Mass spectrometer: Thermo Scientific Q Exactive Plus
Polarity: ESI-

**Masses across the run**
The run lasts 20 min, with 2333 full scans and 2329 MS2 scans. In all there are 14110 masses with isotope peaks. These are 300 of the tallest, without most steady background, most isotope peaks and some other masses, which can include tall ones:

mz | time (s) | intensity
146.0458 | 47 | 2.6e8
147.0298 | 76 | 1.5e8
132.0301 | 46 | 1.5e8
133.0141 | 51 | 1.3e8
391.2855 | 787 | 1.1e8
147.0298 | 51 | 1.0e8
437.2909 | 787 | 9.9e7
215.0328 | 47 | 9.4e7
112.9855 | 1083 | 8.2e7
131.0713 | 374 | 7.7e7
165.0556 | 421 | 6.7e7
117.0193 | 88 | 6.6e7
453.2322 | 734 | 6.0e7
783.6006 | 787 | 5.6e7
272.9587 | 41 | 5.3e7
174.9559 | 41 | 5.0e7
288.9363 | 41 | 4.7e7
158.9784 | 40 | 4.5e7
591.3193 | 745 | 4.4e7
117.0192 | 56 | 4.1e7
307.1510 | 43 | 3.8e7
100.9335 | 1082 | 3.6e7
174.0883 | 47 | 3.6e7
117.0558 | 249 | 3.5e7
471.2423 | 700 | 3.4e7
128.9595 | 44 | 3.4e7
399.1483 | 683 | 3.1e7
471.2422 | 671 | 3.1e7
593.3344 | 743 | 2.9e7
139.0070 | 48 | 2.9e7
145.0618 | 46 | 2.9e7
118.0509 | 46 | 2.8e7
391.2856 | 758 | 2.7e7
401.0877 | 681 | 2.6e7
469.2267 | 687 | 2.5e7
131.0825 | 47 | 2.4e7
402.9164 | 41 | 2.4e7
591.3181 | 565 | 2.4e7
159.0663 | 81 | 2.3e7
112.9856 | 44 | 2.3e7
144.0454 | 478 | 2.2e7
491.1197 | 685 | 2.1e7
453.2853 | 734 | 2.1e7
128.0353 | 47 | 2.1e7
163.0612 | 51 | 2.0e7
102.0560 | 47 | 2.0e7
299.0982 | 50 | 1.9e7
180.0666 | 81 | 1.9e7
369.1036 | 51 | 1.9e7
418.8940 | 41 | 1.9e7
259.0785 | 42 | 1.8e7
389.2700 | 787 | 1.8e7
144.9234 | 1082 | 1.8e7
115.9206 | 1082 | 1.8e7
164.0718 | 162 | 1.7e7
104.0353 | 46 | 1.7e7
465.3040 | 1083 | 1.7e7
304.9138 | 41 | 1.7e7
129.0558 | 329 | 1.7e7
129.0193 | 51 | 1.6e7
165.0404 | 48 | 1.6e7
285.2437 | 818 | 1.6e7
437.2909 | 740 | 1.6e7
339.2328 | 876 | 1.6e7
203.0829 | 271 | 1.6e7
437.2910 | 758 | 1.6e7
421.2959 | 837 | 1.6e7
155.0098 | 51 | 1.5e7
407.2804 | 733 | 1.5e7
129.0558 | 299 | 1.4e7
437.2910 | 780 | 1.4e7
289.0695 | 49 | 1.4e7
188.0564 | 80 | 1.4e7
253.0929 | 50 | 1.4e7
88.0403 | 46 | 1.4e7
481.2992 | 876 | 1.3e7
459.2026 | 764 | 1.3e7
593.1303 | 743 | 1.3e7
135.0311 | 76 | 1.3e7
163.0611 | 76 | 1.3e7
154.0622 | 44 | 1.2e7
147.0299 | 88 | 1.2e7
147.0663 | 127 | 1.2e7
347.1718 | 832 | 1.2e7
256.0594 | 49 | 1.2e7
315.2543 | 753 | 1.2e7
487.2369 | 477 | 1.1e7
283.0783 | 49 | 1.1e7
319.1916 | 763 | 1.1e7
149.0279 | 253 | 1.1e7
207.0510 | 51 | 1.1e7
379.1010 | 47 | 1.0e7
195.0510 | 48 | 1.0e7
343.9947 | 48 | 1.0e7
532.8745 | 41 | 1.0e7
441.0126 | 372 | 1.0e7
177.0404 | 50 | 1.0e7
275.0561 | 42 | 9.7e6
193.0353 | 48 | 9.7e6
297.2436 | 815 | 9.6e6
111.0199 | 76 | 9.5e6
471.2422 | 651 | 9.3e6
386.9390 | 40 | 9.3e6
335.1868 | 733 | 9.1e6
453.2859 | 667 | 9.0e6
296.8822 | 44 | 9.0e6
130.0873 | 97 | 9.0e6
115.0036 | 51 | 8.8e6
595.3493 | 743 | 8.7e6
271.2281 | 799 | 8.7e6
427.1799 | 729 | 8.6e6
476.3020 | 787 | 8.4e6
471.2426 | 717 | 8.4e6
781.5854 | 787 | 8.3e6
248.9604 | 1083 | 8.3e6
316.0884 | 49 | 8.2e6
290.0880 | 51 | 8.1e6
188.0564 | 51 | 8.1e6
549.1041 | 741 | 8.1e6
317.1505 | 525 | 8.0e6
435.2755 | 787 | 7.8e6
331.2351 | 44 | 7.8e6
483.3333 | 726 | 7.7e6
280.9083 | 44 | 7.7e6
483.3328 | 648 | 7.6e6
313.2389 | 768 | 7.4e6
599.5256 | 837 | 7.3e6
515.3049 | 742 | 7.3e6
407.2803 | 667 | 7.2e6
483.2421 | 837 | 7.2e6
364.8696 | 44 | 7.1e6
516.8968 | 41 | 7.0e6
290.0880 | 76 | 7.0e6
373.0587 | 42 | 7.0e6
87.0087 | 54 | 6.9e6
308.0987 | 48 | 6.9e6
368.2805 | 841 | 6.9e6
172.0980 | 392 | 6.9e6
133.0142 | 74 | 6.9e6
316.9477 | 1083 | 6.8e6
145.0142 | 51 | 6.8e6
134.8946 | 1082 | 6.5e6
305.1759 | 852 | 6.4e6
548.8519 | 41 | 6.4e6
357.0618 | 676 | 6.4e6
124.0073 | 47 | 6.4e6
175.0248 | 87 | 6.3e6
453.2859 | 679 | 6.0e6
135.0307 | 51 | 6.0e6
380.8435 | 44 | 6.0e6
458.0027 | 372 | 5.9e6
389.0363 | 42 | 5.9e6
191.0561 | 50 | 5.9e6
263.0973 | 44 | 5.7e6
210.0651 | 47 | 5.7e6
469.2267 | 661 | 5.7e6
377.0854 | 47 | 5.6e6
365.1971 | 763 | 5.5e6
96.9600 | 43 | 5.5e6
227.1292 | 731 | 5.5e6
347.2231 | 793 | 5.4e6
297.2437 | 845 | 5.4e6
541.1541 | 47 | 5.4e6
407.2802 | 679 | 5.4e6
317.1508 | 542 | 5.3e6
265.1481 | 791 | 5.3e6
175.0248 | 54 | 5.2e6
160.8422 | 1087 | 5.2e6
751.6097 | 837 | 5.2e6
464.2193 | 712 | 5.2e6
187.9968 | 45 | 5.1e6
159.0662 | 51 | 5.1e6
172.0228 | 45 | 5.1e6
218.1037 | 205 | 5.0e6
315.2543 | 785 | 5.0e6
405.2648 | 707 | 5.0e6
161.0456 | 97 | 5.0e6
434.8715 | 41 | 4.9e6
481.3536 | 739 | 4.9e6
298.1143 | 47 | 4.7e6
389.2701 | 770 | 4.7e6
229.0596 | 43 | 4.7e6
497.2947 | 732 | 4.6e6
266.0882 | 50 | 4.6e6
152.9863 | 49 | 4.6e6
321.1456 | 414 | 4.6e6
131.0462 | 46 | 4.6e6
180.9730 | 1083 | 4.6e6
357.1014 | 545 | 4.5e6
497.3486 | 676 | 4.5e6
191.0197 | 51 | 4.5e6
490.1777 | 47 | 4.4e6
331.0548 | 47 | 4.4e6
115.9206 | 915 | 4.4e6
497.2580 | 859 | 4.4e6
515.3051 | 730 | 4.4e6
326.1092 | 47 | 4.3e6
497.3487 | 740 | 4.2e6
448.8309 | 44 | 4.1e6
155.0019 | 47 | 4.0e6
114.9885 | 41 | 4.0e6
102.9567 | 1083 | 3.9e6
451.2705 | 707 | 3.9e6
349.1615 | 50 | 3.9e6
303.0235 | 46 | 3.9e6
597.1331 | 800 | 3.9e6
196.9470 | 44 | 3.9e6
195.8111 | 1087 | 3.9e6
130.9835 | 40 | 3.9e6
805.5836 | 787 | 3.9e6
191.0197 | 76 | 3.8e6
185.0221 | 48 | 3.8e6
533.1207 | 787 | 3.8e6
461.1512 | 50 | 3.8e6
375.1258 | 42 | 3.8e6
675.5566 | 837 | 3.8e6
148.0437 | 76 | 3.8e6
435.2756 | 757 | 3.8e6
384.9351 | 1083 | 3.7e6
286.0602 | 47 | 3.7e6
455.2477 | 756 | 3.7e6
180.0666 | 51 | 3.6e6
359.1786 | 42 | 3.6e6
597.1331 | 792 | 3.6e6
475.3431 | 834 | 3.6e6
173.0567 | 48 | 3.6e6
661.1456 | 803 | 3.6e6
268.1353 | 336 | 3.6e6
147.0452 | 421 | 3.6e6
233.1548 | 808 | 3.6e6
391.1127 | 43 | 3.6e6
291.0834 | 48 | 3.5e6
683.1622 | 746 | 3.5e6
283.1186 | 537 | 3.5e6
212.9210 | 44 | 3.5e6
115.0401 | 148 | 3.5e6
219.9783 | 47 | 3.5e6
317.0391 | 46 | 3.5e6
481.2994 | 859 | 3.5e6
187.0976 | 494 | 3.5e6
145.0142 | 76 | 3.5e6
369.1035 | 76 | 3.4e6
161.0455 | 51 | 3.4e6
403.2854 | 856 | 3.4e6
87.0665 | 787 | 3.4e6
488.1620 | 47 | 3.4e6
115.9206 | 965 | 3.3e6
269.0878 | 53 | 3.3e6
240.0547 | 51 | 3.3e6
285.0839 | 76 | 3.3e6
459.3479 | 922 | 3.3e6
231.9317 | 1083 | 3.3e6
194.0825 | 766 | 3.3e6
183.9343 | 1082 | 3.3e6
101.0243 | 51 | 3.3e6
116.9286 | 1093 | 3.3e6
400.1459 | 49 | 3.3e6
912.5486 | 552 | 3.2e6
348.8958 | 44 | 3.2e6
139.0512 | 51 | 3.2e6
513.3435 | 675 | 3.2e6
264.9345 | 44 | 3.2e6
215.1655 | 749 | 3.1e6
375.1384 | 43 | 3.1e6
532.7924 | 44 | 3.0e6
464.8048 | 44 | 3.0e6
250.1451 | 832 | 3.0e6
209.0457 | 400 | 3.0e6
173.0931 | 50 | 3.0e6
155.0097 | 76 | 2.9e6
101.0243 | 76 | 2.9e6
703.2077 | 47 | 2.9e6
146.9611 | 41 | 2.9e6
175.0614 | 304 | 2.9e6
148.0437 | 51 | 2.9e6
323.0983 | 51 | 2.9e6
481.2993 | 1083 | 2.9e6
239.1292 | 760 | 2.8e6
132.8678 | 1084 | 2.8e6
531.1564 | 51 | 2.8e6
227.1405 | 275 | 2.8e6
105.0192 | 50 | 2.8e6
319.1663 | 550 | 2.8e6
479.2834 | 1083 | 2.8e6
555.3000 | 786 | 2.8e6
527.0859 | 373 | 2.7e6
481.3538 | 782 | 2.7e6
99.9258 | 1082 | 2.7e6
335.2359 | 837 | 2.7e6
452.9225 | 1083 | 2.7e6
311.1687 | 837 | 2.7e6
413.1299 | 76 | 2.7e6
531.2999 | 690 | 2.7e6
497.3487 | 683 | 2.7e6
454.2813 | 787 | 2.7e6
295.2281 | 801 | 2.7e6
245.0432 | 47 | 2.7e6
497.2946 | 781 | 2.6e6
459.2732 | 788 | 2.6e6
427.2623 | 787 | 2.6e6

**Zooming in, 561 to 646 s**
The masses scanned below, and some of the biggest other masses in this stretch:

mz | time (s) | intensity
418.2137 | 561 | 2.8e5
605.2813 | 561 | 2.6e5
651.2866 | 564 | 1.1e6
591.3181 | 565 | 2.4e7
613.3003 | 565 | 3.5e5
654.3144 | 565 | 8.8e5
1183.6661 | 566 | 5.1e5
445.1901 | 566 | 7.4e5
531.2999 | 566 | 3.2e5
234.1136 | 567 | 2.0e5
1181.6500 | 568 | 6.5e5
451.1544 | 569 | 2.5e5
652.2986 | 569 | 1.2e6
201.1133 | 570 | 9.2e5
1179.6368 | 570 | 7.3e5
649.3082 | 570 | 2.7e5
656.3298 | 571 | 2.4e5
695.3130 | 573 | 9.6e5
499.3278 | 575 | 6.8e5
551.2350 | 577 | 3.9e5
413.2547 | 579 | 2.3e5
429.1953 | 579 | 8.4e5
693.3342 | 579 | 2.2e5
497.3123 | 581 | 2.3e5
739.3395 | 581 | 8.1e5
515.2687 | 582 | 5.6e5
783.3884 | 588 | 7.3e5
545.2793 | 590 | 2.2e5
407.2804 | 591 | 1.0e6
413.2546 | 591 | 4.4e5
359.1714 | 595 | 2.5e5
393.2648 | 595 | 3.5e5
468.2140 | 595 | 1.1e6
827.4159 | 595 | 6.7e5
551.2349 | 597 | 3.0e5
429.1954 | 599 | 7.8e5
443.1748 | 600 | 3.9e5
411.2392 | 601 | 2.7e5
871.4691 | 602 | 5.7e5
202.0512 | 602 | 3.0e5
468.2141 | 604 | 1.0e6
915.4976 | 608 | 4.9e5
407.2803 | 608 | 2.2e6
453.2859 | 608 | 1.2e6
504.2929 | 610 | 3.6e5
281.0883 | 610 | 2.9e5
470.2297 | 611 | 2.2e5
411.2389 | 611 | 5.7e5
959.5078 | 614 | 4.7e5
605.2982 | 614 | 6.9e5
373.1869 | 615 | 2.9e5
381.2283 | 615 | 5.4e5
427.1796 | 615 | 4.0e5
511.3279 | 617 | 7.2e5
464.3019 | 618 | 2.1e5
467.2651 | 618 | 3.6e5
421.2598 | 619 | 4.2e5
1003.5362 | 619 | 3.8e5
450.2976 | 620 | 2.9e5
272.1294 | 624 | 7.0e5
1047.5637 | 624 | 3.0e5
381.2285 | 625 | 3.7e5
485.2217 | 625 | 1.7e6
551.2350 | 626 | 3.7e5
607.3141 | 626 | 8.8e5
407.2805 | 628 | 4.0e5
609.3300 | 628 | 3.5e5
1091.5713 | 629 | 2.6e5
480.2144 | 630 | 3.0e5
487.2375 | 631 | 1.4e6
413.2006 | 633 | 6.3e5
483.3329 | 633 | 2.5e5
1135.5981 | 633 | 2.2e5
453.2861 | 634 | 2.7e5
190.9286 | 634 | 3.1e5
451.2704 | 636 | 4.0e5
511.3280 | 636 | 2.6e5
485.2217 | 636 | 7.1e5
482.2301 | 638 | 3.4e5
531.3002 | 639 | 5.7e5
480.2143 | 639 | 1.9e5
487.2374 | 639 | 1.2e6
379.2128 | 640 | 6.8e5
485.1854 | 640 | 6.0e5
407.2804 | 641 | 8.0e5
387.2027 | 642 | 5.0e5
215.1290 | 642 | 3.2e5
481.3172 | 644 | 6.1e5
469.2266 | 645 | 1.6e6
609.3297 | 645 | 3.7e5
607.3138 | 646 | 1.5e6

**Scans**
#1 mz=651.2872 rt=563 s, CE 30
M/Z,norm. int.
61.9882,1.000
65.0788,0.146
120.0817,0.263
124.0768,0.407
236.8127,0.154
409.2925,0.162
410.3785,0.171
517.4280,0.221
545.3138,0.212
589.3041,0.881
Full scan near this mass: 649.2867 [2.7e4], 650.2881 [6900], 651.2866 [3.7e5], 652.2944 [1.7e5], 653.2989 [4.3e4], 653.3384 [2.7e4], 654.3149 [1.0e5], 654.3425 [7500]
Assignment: No confident match or formula.

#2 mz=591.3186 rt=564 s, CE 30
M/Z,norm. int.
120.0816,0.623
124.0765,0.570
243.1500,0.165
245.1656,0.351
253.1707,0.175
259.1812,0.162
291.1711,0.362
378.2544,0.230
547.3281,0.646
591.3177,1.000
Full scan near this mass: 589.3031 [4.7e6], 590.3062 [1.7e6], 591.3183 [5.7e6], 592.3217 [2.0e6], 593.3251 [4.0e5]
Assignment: C33H43N4O6-; most likely C33H44N4O6 as [M-H]-. No structure assigned. (p = 0.99). Class: Tetrapyrroles and derivatives.
Assigned peaks: 120.0816 = C8H10N- | 124.0765 = C7H10NO- | 243.1500 = C15H19N2O- | 245.1656 = C15H21N2O- | 253.1707 = C17H21N2- | 259.1812 = C16H23N2O- | 291.1711 = C16H23N2O3- | 378.2544 = C24H32N3O- | 547.3281 = C32H43N4O4- (loss of CO2) | 591.3177 = C33H43N4O6- precursor
Structure candidates for C33H44N4O6 [M-H]-, most likely first: Urobilinogen, CCC1=C(C)C(Cc2[nH]c(Cc3[nH]c(CC4NC(=O)C(C)=C4CC)c(C)c3CCC(=O)O)c(CCC(=O)O)c2C)NC1=O: 0.42 | something else: 0.58

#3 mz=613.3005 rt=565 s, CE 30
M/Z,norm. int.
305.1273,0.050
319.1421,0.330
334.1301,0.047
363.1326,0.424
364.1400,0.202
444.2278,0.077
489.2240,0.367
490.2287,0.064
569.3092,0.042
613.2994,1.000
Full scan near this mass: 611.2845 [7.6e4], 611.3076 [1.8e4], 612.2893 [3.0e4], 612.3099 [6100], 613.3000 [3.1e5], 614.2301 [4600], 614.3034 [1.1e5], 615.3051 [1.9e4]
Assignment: Comes out with scan 2, and together they fit one molecule, C33H44N4O6, as [M-H]- there and [M+Na-2H]- here. The ion is then C33H42N4NaO6-.
Assigned peaks: 305.1273 = C17H18N2NaO2- | 319.1421 = C18H20N2NaO2- | 334.1301 = C17H20NO6- | 363.1326 = C19H20N2NaO4- | 364.1400 = C19H21N2NaO4-• | 569.3092 = C32H42N4NaO4- (loss of CO2) | 613.2994 = C33H42N4NaO6- precursor

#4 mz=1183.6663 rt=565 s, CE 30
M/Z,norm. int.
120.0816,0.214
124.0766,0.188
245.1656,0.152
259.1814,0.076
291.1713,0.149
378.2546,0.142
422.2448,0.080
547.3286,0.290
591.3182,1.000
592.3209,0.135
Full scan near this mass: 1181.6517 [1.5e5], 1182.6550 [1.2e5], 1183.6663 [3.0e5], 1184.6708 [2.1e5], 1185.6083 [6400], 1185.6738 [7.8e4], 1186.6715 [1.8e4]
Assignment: Not annotated.

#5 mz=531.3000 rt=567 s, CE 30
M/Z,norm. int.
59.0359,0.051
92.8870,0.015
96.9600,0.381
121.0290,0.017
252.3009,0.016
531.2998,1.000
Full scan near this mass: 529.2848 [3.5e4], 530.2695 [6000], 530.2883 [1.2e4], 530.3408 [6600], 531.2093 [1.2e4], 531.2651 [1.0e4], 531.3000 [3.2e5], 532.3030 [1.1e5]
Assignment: Tentatively 5b-Cyprinol sulfate, CC(CCCC(CO)COS(=O)(=O)O)C1CCC2C3C(O)CC4CC(O)CCC4(C)C3CC(O)C12C or a related isomer (C27H48O8S, [M-H]-). (p = 0.70).
Assigned peaks: 96.9600 = HO4S- | 121.0290 = C7H5O2- | 531.2998 = C27H47O8S- precursor
Structure candidates for C27H48O8S [M-H]-, most likely first: 5b-Cyprinol sulfate, CC(CCCC(CO)COS(=O)(=O)O)C1CCC2C3C(O)CC4CC(O)CCC4(C)C3CC(O)C12C: 0.40 | CC(C)C(O)CCC(C)C1CC(OS(=O)(=O)O)C2C3CC(O)C4(O)CC(O)CCC4(C)C3CCC12C: 0.06 | CC(CCCC(CO)CO)C1CCC2C3C(O)CC4CC(OS(=O)(=O)O)CCC4(C)C3CC(O)C12C: 0.03 | something else: 0.51

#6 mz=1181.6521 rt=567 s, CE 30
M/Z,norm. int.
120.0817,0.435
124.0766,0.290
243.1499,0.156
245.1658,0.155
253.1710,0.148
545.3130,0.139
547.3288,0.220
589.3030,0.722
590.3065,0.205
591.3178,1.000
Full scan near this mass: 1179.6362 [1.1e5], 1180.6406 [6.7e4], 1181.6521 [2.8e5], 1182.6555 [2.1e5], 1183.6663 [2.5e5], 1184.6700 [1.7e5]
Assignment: No confident match or formula.

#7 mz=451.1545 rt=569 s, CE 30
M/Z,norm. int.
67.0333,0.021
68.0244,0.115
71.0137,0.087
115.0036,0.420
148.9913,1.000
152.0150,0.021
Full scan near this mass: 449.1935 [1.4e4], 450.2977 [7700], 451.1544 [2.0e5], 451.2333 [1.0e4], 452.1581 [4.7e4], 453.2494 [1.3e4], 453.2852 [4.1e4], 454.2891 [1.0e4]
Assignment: Not annotated.

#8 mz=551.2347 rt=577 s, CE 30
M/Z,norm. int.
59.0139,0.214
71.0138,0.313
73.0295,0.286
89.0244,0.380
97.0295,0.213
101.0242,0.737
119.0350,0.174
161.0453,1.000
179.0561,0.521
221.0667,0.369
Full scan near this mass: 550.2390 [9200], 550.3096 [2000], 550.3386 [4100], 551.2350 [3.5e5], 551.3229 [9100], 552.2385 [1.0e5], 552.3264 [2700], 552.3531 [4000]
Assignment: The ion is C24H39O14-. (p = 1.00).
Assigned peaks: 59.0139 = C2H3O2- | 71.0138 = C3H3O2- | 73.0295 = C3H5O2- | 89.0244 = C3H5O3- | 97.0295 = C5H5O2- | 101.0242 = C4H5O3- | 119.0350 = C4H7O4- | 161.0453 = C6H9O5- | 179.0561 = C6H11O6- | 221.0667 = C8H13O7-

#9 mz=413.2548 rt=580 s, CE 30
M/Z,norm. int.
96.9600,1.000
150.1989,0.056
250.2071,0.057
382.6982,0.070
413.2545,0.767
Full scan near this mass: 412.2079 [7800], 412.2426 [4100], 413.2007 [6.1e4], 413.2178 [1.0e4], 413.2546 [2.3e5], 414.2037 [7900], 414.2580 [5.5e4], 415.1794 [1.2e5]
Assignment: Ion formula probably C22H37O7-.

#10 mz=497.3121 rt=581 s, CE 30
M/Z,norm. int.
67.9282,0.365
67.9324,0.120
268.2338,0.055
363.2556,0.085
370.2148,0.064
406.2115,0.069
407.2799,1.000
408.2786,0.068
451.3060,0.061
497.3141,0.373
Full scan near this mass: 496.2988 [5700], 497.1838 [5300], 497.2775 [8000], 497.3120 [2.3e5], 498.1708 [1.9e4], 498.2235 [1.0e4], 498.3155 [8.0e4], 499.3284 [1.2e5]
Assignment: Ion formula probably C27H45O8-. (p = 0.74).
Assigned peaks: 407.2799 = C24H39O5- (loss of C3H6O3) | 451.3060 = C26H43O6- (loss of CH2O2) | 497.3141 = C27H45O8- precursor

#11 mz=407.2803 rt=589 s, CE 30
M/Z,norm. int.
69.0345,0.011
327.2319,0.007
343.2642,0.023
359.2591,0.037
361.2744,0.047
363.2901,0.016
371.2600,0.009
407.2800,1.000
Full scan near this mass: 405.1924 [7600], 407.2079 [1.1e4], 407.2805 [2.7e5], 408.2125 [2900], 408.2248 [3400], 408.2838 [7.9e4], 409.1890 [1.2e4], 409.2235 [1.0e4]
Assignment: The ion is C24H39O5-. (p = 1.00). Class: Steroids and steroid derivatives.
Assigned peaks: 69.0345 = C4H5O- | 327.2319 = C22H31O2- | 343.2642 = C23H35O2- (loss of CH2O2 + H2O) | 359.2591 = C23H35O3- (loss of CH4O2) | 361.2744 = C23H37O3- (loss of CH2O2) | 363.2901 = C23H39O3- (loss of CO2) | 371.2600 = C24H35O3- (loss of 2 H2O) | 407.2800 = C24H39O5- precursor

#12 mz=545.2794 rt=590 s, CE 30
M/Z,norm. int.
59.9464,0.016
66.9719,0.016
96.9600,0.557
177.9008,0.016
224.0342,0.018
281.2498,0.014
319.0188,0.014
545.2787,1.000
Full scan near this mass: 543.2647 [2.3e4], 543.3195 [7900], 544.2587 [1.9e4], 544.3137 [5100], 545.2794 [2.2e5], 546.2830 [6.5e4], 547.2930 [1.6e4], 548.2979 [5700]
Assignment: Ion formula probably C27H45O9S-. (p = 0.68).
Assigned peaks: 96.9600 = HO4S- | 545.2787 = C27H45O9S- precursor
Structure candidates for C27H46O9S [M-H]-, most likely first: CC(=CCCC(C)C1CC(OS(=O)(=O)O)C2(O)C1(C)CCC1C3(C)CCC(O)CC3C(O)CC12O)CO: 0.20 | something else: 0.80

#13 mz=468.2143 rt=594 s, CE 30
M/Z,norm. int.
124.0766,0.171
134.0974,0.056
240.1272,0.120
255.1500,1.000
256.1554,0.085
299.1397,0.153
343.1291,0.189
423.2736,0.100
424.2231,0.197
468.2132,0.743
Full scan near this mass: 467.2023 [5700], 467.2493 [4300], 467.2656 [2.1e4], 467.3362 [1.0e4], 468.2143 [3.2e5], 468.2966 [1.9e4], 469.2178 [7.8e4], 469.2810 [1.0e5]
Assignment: C25H30N3O6-; most likely C25H31N3O6 as [M-H]-. No structure assigned. (p = 0.96).
Assigned peaks: 124.0766 = C7H10NO- | 134.0974 = C9H12N- | 240.1272 = C15H16N2O-• | 255.1500 = C16H19N2O- | 299.1397 = C17H19N2O3- | 343.1291 = C18H19N2O5- | 424.2231 = C24H30N3O4- (loss of CO2) | 468.2132 = C25H30N3O6- precursor

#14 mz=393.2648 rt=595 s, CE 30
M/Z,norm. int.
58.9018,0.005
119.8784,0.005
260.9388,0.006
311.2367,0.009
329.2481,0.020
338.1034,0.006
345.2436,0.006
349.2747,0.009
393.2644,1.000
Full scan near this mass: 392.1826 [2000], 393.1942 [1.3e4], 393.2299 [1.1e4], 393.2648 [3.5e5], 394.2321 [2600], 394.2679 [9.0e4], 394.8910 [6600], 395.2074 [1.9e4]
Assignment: The ion is C23H37O5-. (p = 0.96).
Assigned peaks: 311.2367 = C22H31O- | 329.2481 = C22H33O2- (loss of CH2O2 + H2O) | 345.2436 = C22H33O3- (loss of CH4O2) | 349.2747 = C22H37O3- (loss of CO2) | 393.2644 = C23H37O5- precursor

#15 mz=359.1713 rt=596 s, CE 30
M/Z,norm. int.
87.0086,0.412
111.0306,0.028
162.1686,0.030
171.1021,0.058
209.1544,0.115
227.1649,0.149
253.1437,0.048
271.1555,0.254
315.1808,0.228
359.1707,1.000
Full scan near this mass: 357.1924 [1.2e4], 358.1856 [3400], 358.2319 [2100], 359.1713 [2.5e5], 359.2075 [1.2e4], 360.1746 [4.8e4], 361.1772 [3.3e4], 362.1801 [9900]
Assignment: C17H27O8-; most likely C17H28O8 as [M-H]-. No structure assigned. (p = 0.99).
Assigned peaks: 87.0086 = C3H3O3- | 111.0306 = C2H7O5- | 171.1021 = C9H15O3- | 209.1544 = C13H21O2- | 227.1649 = C13H23O3- | 253.1437 = C14H21O4- | 271.1555 = C14H23O5- (loss of C3H4O3) | 315.1808 = C16H27O6- (loss of CO2) | 359.1707 = C17H27O8- precursor

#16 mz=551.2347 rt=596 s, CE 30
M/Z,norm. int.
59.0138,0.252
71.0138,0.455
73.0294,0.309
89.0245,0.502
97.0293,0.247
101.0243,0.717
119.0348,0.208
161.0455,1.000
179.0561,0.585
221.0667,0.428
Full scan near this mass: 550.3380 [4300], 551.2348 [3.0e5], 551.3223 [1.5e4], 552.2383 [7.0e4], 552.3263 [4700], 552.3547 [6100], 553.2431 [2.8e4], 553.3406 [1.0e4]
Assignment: The ion is C24H39O14-. (p = 1.00).
Assigned peaks: 59.0138 = C2H3O2- | 71.0138 = C3H3O2- | 73.0294 = C3H5O2- | 89.0245 = C3H5O3- | 97.0293 = C5H5O2- | 101.0243 = C4H5O3- | 119.0348 = C4H7O4- | 161.0455 = C6H9O5- | 179.0561 = C6H11O6- | 221.0667 = C8H13O7-

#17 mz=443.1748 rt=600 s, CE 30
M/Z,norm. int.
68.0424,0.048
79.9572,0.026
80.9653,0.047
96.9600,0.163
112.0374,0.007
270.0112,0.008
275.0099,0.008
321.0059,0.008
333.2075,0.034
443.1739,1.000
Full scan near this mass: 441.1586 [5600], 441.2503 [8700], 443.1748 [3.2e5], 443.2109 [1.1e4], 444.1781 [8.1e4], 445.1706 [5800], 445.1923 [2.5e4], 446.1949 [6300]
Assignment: The ion is C21H31O8S-. (p = 0.96).
Assigned peaks: 80.9653 = HO3S- | 96.9600 = HO4S- | 333.2075 = C20H29O4- | 443.1739 = C21H31O8S- precursor

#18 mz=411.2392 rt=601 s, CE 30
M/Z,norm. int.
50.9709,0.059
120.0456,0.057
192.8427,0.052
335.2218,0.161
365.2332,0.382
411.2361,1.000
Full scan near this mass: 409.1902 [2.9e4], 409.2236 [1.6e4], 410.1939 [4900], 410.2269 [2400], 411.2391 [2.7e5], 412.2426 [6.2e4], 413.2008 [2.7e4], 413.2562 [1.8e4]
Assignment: The ion is C22H35O7-. (p = 1.00).
Assigned peaks: 335.2218 = C20H31O4- (loss of C2H4O3) | 365.2332 = C21H33O5- (loss of CH2O2) | 411.2361 = C22H35O7- precursor

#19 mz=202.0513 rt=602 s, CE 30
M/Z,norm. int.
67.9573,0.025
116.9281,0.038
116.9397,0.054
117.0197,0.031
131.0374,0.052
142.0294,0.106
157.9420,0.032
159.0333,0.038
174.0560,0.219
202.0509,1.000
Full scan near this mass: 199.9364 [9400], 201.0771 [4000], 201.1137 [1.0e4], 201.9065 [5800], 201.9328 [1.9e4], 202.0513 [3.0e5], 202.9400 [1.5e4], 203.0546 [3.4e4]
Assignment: The ion is C11H8NO3-. (p = 1.00).
Assigned peaks: 131.0374 = C8H5NO-• | 159.0333 = C9H5NO2-• | 174.0560 = C10H8NO2- (loss of CO) | 202.0509 = C11H8NO3- precursor

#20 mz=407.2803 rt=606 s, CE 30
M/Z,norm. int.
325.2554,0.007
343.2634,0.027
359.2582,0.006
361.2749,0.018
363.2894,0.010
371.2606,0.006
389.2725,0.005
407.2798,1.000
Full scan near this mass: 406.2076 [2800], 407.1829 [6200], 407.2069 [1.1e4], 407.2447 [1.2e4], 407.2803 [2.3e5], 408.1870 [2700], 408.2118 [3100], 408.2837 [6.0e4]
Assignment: The ion is C24H39O5-. (p = 1.00). Class: Steroids and steroid derivatives.
Assigned peaks: 343.2634 = C23H35O2- (loss of CH2O2 + H2O) | 359.2582 = C23H35O3- (loss of CH4O2) | 361.2749 = C23H37O3- (loss of CH2O2) | 363.2894 = C23H39O3- (loss of CO2) | 407.2798 = C24H39O5- precursor

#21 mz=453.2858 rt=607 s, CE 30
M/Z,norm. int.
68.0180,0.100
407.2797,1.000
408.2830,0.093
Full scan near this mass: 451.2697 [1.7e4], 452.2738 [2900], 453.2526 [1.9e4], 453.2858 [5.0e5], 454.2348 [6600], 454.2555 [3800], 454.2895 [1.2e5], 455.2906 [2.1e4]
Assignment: The ion is C25H41O7-. (p = 0.99).
Assigned peaks: 407.2797 = C24H39O5- (loss of CH2O2)

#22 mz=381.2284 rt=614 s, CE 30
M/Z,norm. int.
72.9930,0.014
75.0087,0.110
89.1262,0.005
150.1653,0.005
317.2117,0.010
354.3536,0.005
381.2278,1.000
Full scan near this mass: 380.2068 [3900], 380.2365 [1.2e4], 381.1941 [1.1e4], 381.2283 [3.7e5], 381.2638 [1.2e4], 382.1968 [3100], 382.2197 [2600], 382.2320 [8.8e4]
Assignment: The ion is C21H33O6-. (p = 1.00).
Assigned peaks: 72.9930 = C2HO3- | 75.0087 = C2H3O3- | 317.2117 = C20H29O3- (loss of CH2O2 + H2O) | 381.2278 = C21H33O6- precursor

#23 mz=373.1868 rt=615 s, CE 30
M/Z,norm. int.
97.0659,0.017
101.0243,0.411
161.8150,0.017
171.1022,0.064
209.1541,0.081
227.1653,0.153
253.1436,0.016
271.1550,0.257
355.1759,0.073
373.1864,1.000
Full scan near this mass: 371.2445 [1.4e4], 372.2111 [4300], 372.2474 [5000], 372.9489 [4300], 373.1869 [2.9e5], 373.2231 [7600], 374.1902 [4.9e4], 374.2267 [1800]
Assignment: The ion is C18H29O8-. (p = 1.00).
Assigned peaks: 97.0659 = C6H9O- | 101.0243 = C4H5O3- | 171.1022 = C9H15O3- | 209.1541 = C13H21O2- | 227.1653 = C13H23O3- | 253.1436 = C14H21O4- | 271.1550 = C14H23O5- | 355.1759 = C18H27O7- (loss of H2O) | 373.1864 = C18H29O8- precursor

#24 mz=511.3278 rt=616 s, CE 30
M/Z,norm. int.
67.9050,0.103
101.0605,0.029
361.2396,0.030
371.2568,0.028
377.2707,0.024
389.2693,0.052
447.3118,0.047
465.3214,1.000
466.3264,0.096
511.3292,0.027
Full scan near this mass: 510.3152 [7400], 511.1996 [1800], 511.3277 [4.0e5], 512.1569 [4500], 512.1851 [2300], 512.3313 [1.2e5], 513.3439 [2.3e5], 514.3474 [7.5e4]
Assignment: The ion is C28H47O8-. (p = 1.00).
Assigned peaks: 389.2693 = C24H37O4- | 447.3118 = C27H43O5- (loss of CH2O2 + H2O) | 465.3214 = C27H45O6- (loss of CH2O2) | 511.3292 = C28H47O8- precursor

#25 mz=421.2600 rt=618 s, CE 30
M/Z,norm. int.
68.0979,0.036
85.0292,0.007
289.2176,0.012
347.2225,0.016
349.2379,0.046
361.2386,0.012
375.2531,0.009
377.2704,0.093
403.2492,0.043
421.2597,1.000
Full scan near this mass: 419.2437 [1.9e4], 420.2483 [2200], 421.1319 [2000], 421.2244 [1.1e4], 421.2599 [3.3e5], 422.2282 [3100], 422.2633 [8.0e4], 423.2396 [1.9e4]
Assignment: The ion is C24H37O6-. (p = 1.00).
Assigned peaks: 85.0292 = C4H5O2- | 289.2176 = C19H29O2- | 347.2225 = C21H31O4- (loss of C3H6O2) | 349.2379 = C21H33O4- (loss of C3H4O2) | 361.2386 = C22H33O4- (loss of C2H4O2) | 375.2531 = C23H35O4- (loss of CH2O2) | 377.2704 = C23H37O4- (loss of CO2) | 403.2492 = C24H35O5- (loss of H2O) | 421.2597 = C24H37O6- precursor

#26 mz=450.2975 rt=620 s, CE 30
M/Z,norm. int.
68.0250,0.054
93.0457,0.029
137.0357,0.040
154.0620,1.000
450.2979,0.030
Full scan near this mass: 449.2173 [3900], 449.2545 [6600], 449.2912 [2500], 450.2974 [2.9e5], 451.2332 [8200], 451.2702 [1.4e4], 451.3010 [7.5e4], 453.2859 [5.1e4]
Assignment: C24H40N3O5-; most likely C24H41N3O5 as [M-H]-. No structure assigned. (p = 0.90).
Assigned peaks: 137.0357 = C6H5N2O2- | 154.0620 = C6H8N3O2- | 450.2979 = C24H40N3O5- precursor
Structure candidates for C24H41N3O5 [M-H]-, most likely first: O=C(O)CCCCCCCCCCCCCCCCC(=O)NC(Cc1cnc[nH]1)C(=O)O (in silico): 0.15 | something else: 0.85

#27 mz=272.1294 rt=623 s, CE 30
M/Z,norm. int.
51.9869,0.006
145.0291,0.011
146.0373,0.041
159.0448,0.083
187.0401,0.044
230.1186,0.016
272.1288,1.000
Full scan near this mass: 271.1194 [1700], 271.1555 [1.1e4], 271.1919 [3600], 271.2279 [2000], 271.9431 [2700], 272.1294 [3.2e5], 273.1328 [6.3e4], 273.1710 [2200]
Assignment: C16H18NO3-; most likely C16H19NO3 as [M-H]-. No structure assigned. (p = 0.99).
Assigned peaks: 145.0291 = C9H5O2- | 146.0373 = C9H6O2-• | 159.0448 = C10H7O2- | 187.0401 = C11H7O3- (loss of C5H11N) | 230.1186 = C14H16NO2- (loss of C2H2O) | 272.1288 = C16H18NO3- precursor
Structure candidates for C16H19NO3 [M-H]-, most likely first: O=C(C=CC=Cc1ccc(O)c(O)c1)N1CCCCC1: 0.24 | something else: 0.76

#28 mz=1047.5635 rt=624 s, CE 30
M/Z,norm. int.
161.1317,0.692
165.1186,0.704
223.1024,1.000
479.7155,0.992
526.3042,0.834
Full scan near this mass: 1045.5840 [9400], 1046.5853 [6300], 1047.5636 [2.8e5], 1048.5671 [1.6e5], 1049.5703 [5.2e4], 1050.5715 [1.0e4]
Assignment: Ion formula probably C50H79N8O16-. Some main peaks are unassigned, so the spectrum may be mixed.

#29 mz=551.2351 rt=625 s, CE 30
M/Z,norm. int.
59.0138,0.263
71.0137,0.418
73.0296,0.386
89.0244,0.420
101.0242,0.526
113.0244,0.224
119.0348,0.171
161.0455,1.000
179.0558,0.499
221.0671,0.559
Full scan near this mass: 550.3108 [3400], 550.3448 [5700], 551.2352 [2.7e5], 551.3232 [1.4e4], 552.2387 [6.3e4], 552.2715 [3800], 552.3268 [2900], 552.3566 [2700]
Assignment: The ion is C24H39O14-. (p = 1.00).
Assigned peaks: 59.0138 = C2H3O2- | 71.0137 = C3H3O2- | 73.0296 = C3H5O2- | 89.0244 = C3H5O3- | 101.0242 = C4H5O3- | 113.0244 = C5H5O3- | 119.0348 = C4H7O4- | 161.0455 = C6H9O5- | 179.0558 = C6H11O6- | 221.0671 = C8H13O7-

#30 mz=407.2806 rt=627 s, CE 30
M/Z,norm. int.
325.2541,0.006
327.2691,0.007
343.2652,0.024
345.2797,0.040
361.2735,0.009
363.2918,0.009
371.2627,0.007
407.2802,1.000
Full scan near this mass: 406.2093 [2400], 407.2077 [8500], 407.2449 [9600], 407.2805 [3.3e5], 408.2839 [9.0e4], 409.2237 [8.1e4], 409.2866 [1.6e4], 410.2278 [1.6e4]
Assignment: The ion is C24H39O5-. (p = 0.99). Class: Steroids and steroid derivatives.
Assigned peaks: 325.2541 = C23H33O- | 327.2691 = C23H35O- (loss of CH4O4) | 345.2797 = C23H37O2- (loss of CH2O3) | 361.2735 = C23H37O3- (loss of CH2O2) | 407.2802 = C24H39O5- precursor

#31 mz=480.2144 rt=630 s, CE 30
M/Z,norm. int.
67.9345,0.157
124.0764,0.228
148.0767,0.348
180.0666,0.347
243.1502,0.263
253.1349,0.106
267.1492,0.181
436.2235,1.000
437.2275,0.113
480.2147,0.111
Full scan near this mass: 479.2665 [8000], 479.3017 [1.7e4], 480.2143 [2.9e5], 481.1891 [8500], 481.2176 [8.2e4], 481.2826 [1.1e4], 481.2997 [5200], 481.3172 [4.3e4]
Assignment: C26H30N3O6-; most likely C26H31N3O6 as [M-H]-. No structure assigned. (p = 0.96).
Assigned peaks: 124.0764 = C7H10NO- | 148.0767 = C9H10NO- | 180.0666 = C9H10NO3- | 243.1502 = C15H19N2O- | 253.1349 = C16H17N2O- | 267.1492 = C17H19N2O- | 436.2235 = C25H30N3O4- (loss of CO2) | 480.2147 = C26H30N3O6- precursor

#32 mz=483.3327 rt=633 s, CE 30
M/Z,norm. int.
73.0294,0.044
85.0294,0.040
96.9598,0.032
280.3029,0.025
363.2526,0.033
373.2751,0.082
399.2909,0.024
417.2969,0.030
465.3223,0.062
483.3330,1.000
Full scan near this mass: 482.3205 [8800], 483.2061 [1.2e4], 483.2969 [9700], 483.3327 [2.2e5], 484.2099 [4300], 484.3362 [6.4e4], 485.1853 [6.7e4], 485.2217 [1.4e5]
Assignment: The ion is C27H47O7-. (p = 0.94).
Assigned peaks: 73.0294 = C3H5O2- | 85.0294 = C4H5O2- | 363.2526 = C22H35O4- | 373.2751 = C24H37O3- | 399.2909 = C26H39O3- | 465.3223 = C27H45O6- (loss of H2O) | 483.3330 = C27H47O7- precursor

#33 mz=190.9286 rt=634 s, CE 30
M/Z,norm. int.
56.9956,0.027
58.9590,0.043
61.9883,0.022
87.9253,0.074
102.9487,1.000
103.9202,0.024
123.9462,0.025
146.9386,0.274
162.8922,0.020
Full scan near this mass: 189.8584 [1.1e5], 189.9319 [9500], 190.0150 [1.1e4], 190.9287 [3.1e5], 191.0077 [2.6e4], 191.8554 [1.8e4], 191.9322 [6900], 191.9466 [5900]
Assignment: Likely inorganic or metal-containing ion. (p = 0.80)

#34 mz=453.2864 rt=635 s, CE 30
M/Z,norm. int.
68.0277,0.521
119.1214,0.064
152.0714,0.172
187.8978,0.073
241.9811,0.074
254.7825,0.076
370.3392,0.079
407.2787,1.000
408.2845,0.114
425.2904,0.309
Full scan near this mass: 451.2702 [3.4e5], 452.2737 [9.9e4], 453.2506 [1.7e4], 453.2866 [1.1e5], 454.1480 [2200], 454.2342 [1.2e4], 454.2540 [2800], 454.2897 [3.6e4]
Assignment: The ion is C25H41O7-. (p = 0.99).
Assigned peaks: 407.2787 = C24H39O5- (loss of CH2O2) | 425.2904 = C24H41O6- (loss of CO)

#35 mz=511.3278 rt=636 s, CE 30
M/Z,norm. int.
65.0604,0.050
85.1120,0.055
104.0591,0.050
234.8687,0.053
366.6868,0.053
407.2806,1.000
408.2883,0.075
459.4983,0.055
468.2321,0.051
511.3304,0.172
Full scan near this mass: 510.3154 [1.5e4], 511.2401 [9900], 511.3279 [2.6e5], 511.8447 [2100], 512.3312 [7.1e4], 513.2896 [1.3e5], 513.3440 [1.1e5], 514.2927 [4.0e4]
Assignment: Ion formula probably C28H47O8-. (p = 0.82).
Assigned peaks: 407.2806 = C24H39O5- | 511.3304 = C28H47O8- precursor

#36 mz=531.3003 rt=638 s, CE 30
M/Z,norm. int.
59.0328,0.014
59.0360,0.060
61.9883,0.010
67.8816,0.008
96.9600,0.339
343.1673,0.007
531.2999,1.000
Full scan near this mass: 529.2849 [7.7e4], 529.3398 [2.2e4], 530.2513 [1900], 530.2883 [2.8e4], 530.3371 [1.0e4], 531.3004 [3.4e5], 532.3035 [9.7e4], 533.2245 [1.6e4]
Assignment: C27H47O8S-; most likely C27H48O8S as [M-H]-. No structure assigned. (p = 0.95). Class: Steroids and steroid derivatives.
Assigned peaks: 96.9600 = HO4S- | 531.2999 = C27H47O8S- precursor
Structure candidates for C27H48O8S [M-H]-, most likely first: CC(C)C(O)CCC(C)C1CC(OS(=O)(=O)O)C2C3CC(O)C4(O)CC(O)CCC4(C)C3CCC12C: 0.15 | 5b-Cyprinol sulfate, CC(CCCC(CO)COS(=O)(=O)O)C1CCC2C3C(O)CC4CC(O)CCC4(C)C3CC(O)C12C: 0.09 | CC(C)CCCC(C)C1C(OS(=O)(=O)O)C(O)C2C3CC(O)C4(O)CC(O)CCC4(C)C3CCC21C: 0.07 | CC(CCCC(C)C1CC(O)C2C3CC(O)C4(O)CC(O)CCC4(C)C3CCC12C)COS(=O)(=O)O: 0.04 | CC(CO)CCCC(C)C1CC(OS(=O)(=O)O)C2C3CC(O)C4(O)CC(O)CCC4(C)C3CCC12C: 0.04 | something else: 0.61

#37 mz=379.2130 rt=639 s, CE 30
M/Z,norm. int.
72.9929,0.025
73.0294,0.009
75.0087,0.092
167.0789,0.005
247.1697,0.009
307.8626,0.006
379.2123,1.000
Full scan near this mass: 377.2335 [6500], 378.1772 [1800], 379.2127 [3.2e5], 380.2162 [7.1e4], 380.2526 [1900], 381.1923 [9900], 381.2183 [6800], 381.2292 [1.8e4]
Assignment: The ion is C21H31O6-. (p = 0.99).
Assigned peaks: 72.9929 = C2HO3- | 73.0294 = C3H5O2- | 75.0087 = C2H3O3- | 247.1697 = C16H23O2- | 379.2123 = C21H31O6- precursor
Structure candidates for C21H32O6 [M-H]-, most likely first: CC12CCC(O)CC1CCC1C2C(=O)CC2(C)C1CCC2(O)C(O)C(=O)O: 0.36 | something else: 0.64

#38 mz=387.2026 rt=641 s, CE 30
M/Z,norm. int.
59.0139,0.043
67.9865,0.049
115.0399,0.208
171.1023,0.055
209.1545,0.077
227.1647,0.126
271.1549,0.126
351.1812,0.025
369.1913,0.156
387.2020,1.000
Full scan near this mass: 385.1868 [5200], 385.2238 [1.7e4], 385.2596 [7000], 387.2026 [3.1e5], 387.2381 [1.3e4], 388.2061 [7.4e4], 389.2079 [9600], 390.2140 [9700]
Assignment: C19H31O8-; most likely C19H32O8 as [M-H]-. No structure assigned. (p = 0.98).
Assigned peaks: 59.0139 = C2H3O2- | 115.0399 = C5H7O3- | 171.1023 = C9H15O3- | 209.1545 = C13H21O2- | 227.1647 = C13H23O3- | 271.1549 = C14H23O5- | 351.1812 = C19H27O6- (loss of 2 H2O) | 369.1913 = C19H29O7- (loss of H2O) | 387.2020 = C19H31O8- precursor

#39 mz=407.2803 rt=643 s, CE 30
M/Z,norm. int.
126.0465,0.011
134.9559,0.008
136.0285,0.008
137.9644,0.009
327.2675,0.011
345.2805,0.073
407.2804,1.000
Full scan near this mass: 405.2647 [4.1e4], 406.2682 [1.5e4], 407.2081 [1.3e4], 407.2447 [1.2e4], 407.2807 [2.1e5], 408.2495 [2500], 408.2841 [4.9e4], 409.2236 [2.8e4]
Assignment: The ion is C24H39O5-. (p = 0.93).
Assigned peaks: 126.0465 = C10H6-• | 345.2805 = C23H37O2- (loss of CH2O3) | 407.2804 = C24H39O5- precursor

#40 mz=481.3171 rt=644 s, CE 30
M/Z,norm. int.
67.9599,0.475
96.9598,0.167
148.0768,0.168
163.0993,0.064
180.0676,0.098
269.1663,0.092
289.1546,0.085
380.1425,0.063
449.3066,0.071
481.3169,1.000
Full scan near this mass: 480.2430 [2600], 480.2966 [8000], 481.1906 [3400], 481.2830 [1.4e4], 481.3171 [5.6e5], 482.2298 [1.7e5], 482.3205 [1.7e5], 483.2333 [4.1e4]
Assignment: Ion formula probably C27H45O7-. This ion alone may not settle the call.

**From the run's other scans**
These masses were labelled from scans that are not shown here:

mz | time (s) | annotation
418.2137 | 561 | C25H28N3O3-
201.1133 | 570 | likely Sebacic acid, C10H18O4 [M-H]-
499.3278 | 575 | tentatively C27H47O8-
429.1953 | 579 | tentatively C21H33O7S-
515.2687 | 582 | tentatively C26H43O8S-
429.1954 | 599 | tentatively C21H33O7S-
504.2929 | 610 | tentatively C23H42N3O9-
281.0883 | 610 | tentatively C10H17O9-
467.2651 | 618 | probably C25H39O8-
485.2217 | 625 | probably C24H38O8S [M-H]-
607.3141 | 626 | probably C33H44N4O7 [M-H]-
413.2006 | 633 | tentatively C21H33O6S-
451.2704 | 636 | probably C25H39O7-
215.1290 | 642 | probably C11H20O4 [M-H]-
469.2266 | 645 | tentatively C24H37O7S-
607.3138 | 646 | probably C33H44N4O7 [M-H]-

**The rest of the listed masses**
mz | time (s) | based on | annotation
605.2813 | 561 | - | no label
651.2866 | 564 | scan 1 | no label
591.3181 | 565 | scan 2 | probably C33H44N4O6 [M-H]-
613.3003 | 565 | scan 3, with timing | probably [M+Na-2H]- of the molecule that gives 591.3181 (C33H44N4O6)
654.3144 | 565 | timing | probably [M+NO3]- of the molecule that gives 591.3181 (C33H44N4O6)
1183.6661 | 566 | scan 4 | no label
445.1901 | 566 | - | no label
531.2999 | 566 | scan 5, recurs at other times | tentatively 5b-Cyprinol sulfate or an isomer, C27H48O8S [M-H]- (perhaps background, or a peak's tail)
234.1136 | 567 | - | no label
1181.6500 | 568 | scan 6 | no label
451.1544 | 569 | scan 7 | no label
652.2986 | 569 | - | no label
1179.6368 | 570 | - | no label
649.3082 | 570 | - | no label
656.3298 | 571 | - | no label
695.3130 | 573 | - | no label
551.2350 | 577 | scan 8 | C24H39O14-
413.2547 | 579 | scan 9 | tentatively C22H37O7-
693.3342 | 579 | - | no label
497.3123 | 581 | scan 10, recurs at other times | tentatively C27H45O8- (perhaps background, or a peak's tail)
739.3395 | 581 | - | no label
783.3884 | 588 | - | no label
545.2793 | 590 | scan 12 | tentatively C27H45O9S-
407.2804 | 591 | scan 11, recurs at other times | C24H39O5- (perhaps background, or a peak's tail)
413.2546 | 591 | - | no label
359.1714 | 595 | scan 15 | probably C17H28O8 [M-H]-
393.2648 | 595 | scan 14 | C23H37O5-
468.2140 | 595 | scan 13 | probably C25H31N3O6 [M-H]-
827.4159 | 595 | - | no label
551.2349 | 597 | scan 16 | C24H39O14-
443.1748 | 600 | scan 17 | C21H31O8S-
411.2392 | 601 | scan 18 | C22H35O7-
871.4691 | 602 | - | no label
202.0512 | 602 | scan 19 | C11H8NO3-
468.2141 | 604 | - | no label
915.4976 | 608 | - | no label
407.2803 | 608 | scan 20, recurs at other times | C24H39O5- (perhaps background, or a peak's tail)
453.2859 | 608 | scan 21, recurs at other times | C25H41O7- (perhaps background, or a peak's tail)
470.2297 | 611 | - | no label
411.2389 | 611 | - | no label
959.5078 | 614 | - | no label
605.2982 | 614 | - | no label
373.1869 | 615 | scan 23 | C18H29O8-
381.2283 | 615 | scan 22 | C21H33O6-
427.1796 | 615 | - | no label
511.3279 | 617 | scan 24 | C28H47O8-
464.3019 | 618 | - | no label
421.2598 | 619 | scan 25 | C24H37O6-
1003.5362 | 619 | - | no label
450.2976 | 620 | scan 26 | probably C24H41N3O5 [M-H]-
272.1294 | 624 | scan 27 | probably C16H19NO3 [M-H]-
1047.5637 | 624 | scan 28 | tentatively C50H79N8O16- (the spectrum may be mixed)
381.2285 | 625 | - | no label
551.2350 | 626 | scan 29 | C24H39O14-
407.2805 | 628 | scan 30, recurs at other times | C24H39O5- (perhaps background, or a peak's tail)
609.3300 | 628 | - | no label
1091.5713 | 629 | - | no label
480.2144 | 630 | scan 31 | probably C26H31N3O6 [M-H]-
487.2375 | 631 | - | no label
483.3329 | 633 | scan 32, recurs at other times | C27H47O7- (perhaps background, or a peak's tail)
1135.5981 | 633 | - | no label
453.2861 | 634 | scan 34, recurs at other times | C25H41O7- (perhaps background, or a peak's tail)
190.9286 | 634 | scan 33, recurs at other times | probably an inorganic or metal-containing ion (perhaps background, or a peak's tail)
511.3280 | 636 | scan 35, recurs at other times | tentatively C28H47O8- (perhaps background, or a peak's tail)
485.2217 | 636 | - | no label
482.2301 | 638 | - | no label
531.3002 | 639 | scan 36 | probably C27H48O8S [M-H]-
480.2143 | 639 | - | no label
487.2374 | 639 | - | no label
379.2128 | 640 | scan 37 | C21H31O6-
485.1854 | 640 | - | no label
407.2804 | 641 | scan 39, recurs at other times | C24H39O5- (perhaps background, or a peak's tail)
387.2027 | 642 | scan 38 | probably C19H32O8 [M-H]-
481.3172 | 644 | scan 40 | tentatively C27H45O7-
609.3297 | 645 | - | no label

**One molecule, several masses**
- At 565 s, 3 masses probably come from one molecule, C33H44N4O6: 591.3181 [M-H]-, 654.3144 [M+NO3]- and 613.3003 [M+Na-2H]-.